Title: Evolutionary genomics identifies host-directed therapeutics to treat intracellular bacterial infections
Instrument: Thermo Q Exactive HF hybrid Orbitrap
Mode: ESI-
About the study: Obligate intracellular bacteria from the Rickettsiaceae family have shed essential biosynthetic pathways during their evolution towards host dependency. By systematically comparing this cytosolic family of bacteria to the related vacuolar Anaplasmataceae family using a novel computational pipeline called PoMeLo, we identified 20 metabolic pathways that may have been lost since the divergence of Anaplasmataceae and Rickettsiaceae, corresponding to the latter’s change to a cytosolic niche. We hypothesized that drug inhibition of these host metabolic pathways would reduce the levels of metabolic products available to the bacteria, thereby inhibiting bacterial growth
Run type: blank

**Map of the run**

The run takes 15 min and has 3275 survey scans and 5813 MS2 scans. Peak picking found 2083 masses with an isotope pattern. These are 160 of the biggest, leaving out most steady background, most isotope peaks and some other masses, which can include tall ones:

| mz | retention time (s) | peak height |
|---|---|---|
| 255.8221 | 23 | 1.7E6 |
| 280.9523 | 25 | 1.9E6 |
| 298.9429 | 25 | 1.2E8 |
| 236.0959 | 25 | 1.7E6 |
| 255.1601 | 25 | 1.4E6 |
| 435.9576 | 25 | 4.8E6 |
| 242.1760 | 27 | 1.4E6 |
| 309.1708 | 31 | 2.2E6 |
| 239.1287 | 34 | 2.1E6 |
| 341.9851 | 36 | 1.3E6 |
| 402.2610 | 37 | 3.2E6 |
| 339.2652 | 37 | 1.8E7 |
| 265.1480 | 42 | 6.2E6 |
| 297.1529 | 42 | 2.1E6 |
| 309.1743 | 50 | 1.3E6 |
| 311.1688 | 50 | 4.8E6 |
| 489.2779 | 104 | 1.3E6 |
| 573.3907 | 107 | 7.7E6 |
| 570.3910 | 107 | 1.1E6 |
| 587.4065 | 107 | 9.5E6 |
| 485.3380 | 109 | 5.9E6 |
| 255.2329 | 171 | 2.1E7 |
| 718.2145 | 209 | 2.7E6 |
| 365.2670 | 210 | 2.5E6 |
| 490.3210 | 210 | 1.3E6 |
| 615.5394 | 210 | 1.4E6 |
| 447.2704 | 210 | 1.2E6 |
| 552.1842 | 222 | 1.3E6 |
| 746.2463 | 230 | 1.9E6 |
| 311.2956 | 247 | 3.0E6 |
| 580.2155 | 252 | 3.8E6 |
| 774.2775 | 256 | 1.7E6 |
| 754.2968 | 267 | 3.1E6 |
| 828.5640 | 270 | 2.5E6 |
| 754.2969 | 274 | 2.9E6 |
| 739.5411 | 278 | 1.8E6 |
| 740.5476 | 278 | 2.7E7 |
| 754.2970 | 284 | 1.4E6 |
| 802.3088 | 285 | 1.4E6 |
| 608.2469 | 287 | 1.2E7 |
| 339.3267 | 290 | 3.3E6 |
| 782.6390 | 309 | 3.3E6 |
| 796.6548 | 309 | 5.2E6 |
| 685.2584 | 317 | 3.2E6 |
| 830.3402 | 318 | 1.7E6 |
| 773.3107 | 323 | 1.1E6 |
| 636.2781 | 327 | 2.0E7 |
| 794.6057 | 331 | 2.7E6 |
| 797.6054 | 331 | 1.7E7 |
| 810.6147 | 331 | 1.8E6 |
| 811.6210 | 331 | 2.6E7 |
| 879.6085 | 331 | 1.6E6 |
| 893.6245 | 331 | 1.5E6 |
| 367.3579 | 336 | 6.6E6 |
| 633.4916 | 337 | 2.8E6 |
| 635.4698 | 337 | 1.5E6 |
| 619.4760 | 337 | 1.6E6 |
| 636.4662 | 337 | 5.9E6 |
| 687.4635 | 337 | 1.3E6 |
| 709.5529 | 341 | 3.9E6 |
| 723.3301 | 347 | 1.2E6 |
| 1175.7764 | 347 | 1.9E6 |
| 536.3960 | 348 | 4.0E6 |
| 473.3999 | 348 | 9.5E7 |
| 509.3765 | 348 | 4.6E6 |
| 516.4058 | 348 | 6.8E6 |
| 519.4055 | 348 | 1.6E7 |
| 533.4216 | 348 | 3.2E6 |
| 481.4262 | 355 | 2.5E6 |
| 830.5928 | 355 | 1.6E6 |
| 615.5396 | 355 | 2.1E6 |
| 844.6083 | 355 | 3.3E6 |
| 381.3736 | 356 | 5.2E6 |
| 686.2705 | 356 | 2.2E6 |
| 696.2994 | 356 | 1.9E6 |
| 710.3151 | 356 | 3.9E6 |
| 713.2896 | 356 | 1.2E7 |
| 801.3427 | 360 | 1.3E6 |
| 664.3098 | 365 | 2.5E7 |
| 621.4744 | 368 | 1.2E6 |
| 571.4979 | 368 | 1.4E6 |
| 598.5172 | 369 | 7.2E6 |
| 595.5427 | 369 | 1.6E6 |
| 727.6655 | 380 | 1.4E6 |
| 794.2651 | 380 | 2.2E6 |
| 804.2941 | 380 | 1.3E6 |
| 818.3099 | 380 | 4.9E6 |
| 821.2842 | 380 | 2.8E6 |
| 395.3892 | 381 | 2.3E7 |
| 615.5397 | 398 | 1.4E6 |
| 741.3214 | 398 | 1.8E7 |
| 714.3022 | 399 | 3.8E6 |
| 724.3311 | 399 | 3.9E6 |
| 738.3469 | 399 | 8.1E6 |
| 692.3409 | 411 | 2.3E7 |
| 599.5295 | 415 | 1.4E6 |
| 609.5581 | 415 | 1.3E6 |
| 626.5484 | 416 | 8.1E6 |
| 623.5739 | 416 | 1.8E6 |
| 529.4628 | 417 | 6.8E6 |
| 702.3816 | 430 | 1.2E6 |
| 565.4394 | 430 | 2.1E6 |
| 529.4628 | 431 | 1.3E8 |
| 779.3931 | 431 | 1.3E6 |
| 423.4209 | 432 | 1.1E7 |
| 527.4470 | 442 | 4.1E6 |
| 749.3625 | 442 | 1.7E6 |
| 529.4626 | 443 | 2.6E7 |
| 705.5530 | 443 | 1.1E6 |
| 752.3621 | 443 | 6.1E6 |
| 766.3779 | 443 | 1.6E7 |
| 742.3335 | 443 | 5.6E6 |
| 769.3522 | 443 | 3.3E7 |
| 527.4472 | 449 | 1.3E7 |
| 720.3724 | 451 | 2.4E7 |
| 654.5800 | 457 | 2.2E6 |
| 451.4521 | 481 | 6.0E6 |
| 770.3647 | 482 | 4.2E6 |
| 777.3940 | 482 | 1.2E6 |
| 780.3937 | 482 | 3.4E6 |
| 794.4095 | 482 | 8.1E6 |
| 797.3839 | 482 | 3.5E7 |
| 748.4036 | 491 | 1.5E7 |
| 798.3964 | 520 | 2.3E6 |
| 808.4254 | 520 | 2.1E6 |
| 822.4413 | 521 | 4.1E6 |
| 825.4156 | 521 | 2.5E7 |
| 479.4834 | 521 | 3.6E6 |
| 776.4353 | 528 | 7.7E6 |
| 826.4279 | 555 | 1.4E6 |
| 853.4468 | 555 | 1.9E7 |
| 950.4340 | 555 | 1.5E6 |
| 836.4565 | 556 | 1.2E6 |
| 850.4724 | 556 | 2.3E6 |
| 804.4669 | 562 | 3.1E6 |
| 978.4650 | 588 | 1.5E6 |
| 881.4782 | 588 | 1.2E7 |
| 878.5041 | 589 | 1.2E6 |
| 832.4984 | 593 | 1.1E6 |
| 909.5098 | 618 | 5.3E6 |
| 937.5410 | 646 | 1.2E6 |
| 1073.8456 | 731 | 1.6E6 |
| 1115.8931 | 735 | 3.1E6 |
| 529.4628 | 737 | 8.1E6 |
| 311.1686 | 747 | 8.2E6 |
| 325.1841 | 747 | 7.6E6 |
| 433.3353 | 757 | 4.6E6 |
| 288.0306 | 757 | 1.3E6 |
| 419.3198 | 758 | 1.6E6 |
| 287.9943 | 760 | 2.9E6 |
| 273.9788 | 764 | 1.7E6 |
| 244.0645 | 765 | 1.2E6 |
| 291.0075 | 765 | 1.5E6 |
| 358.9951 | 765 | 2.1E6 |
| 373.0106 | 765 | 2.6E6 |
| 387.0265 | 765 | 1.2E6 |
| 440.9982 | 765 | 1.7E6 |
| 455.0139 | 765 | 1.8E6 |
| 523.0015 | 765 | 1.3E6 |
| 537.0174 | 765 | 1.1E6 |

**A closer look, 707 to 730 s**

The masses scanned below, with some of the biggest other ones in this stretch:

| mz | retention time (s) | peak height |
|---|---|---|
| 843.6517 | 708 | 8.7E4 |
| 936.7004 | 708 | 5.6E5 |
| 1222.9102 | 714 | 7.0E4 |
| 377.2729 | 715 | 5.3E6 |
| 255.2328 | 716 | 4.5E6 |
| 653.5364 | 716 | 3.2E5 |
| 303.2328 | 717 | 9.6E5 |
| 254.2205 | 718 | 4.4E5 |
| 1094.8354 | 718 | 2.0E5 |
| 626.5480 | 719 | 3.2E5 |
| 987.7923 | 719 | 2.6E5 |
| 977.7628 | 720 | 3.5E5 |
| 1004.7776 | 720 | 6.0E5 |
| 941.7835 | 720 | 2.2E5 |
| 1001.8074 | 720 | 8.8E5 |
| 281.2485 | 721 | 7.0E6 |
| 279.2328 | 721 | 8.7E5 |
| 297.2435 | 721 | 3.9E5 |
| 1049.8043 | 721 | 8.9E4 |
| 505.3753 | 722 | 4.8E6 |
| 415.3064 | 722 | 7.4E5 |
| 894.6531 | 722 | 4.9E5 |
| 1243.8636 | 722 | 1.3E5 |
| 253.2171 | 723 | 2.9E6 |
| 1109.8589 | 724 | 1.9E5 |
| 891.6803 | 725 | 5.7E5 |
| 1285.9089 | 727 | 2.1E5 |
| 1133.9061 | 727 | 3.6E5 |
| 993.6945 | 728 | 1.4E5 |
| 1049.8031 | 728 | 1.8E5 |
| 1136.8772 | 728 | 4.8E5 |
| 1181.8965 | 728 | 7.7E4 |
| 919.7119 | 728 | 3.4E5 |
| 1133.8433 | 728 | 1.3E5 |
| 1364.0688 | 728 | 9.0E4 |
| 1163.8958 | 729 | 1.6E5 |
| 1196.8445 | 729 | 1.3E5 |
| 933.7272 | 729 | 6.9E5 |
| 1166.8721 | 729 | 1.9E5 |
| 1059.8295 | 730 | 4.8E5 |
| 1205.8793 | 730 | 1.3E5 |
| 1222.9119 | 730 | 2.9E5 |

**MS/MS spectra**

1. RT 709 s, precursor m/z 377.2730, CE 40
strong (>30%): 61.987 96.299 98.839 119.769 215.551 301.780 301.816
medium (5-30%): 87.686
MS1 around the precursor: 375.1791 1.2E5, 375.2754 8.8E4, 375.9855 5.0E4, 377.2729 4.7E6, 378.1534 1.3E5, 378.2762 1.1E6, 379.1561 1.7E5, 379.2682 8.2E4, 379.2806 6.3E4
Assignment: Ion formula probably C20H41O4S-. Another ion of the same compound would help confirm this. Some main peaks are unassigned, so the spectrum may be mixed.

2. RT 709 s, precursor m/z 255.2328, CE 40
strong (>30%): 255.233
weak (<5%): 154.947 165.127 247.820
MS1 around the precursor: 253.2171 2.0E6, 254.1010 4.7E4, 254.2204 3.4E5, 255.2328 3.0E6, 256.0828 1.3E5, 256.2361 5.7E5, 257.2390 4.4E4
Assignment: Ion formula probably C16H31O2-.

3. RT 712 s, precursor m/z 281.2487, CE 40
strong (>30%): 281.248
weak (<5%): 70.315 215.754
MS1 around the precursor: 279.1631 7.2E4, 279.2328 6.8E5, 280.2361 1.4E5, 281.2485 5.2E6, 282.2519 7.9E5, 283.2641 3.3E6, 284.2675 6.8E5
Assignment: Ion formula probably C18H33O2-. This scan alone may not settle the call.

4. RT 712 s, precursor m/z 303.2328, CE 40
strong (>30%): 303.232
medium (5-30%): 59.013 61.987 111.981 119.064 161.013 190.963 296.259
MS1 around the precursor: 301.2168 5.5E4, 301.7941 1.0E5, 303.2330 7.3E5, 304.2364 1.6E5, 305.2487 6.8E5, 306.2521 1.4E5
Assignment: Ion formula probably C20H31O2-.

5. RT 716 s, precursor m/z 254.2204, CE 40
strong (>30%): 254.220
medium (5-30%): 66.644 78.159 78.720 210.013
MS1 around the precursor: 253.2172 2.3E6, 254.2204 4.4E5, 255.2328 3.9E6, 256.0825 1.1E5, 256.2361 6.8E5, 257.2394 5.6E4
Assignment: Ion formula probably C16H29O2-. What was isolated is the M+1 isotope of that ion.

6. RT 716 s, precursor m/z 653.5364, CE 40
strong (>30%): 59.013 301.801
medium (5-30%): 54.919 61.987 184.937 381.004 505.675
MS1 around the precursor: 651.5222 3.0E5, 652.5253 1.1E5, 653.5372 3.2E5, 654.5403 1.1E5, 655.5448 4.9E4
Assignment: Likely inorganic or metal-containing ion. Estimated probability 0.80.

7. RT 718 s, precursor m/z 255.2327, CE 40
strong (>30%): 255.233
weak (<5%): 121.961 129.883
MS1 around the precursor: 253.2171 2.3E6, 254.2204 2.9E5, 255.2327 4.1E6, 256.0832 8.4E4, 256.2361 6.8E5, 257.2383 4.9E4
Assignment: Ion formula probably C16H31O2-. This scan alone may not settle the call.

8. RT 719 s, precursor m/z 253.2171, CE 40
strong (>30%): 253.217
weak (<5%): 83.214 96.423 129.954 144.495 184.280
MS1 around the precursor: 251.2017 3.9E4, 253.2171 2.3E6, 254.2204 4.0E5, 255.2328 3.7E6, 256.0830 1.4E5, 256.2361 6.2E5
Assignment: Ion formula probably C16H29O2-. This scan alone may not settle the call.

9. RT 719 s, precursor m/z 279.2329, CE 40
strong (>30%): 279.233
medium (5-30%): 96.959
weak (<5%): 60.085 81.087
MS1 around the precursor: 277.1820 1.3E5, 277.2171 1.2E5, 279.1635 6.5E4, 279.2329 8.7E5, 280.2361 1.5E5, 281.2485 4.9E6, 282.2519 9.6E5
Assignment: Ion formula probably C18H31O2-.

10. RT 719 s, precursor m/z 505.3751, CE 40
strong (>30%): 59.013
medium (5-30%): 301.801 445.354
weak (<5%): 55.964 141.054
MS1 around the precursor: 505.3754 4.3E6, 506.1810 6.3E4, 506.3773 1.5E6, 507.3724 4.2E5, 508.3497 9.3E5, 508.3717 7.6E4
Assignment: Tentative formulas, best first: C28H49N4O4-, score 0.24. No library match.

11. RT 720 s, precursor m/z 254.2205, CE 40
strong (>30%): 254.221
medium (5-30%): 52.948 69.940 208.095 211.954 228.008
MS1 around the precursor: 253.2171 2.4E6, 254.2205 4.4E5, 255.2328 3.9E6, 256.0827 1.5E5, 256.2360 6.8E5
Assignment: Ion formula probably C16H29O2-. What was isolated is the M+1 isotope of that ion.

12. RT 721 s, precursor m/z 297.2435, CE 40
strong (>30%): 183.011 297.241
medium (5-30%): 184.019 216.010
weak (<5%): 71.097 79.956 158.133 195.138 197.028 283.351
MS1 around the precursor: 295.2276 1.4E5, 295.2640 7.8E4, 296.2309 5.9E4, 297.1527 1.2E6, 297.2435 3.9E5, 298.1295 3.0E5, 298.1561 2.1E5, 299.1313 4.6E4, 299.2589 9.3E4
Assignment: C18H33O3-; most likely C18H34O3 as [M-H]-. No structure assigned. The spectrum may be mixed.

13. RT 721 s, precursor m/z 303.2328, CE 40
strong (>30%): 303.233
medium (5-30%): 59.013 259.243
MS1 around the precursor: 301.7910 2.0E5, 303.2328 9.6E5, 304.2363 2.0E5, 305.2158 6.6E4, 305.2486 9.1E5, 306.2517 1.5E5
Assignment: C20H31O2-; most likely C20H32O2 as [M-H]-. No structure assigned. This scan alone may not settle the call. Estimated probability 0.72.
Peak assignments:
- m/z 303.233 C20H31O2- (precursor)
- m/z 259.243 C19H31- (loss of CO2)

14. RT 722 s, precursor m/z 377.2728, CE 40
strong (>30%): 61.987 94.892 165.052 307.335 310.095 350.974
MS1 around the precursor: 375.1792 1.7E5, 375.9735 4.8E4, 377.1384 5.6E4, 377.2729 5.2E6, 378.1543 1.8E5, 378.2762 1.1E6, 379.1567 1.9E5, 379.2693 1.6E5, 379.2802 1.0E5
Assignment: Ion formula probably C20H41O4S-. Another ion of the same compound would help confirm this. Some main peaks are unassigned, so the spectrum may be mixed.

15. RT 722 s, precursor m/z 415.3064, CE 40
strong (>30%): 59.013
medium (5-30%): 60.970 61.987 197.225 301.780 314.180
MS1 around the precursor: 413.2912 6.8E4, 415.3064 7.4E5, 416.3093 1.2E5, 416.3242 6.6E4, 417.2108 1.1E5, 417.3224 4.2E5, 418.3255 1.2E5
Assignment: Ion formula probably C23H43O6-. This scan alone may not settle the call.

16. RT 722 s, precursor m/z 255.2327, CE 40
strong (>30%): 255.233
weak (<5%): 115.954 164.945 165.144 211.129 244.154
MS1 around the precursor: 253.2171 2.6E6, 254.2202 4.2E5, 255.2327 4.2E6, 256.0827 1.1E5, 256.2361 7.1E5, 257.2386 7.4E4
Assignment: Ion formula probably C16H31O2-.

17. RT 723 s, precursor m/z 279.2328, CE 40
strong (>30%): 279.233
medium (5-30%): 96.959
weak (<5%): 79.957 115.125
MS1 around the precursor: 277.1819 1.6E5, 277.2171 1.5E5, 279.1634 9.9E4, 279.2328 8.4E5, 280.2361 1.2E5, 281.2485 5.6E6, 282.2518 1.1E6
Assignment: Ion formula C18H31O2-; adduct and structure open. This scan alone may not settle the call.

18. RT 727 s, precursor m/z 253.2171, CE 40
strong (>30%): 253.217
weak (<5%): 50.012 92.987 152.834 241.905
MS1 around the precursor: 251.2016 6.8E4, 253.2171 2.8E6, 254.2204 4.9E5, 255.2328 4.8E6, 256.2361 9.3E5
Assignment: Ion formula probably C16H29O2-.

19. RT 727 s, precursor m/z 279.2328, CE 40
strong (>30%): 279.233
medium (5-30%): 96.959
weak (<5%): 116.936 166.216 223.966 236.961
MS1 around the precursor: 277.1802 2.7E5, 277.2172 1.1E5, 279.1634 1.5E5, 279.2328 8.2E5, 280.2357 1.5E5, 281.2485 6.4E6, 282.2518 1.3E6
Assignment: Ion formula probably C18H31O2-.

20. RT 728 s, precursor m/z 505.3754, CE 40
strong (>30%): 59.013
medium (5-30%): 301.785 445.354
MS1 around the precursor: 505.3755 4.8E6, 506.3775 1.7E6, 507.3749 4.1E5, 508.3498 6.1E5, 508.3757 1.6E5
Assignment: Tentative formulas, best first: C28H49N4O4-, score 0.46. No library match.

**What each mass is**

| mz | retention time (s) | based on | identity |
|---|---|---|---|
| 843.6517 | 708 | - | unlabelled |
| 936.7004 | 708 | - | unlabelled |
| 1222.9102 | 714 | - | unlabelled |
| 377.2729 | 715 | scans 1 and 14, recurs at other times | tentatively C20H41O4S- (the spectrum may be mixed) (perhaps background, or a peak's tail) |
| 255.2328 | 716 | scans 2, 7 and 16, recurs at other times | tentatively C16H31O2- (perhaps background, or a peak's tail) |
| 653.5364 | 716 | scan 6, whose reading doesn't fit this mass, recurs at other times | unlabelled (perhaps background, or a peak's tail) |
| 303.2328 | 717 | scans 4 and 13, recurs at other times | probably C20H32O2 [M-H]- (perhaps background, or a peak's tail) |
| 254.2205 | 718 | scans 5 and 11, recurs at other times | perhaps an isotope peak of C16H29O2- (perhaps background, or a peak's tail) |
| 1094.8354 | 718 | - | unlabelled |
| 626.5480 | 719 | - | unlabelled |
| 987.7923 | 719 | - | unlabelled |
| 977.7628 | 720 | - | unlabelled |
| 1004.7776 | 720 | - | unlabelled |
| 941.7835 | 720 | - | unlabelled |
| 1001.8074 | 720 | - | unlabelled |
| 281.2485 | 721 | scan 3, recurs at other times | tentatively C18H33O2- (perhaps background, or a peak's tail) |
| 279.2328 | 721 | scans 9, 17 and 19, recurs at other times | tentatively C18H31O2- (perhaps background, or a peak's tail) |
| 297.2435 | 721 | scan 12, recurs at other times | probably C18H34O3 [M-H]- (the spectrum may be mixed) (perhaps background, or a peak's tail) |
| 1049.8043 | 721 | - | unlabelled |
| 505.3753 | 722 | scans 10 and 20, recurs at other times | unlabelled (perhaps background, or a peak's tail) |
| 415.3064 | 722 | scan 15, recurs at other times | tentatively C23H43O6- (perhaps background, or a peak's tail) |
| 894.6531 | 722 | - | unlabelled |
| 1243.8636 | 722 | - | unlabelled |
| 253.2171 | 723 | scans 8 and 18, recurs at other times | tentatively C16H29O2- (perhaps background, or a peak's tail) |
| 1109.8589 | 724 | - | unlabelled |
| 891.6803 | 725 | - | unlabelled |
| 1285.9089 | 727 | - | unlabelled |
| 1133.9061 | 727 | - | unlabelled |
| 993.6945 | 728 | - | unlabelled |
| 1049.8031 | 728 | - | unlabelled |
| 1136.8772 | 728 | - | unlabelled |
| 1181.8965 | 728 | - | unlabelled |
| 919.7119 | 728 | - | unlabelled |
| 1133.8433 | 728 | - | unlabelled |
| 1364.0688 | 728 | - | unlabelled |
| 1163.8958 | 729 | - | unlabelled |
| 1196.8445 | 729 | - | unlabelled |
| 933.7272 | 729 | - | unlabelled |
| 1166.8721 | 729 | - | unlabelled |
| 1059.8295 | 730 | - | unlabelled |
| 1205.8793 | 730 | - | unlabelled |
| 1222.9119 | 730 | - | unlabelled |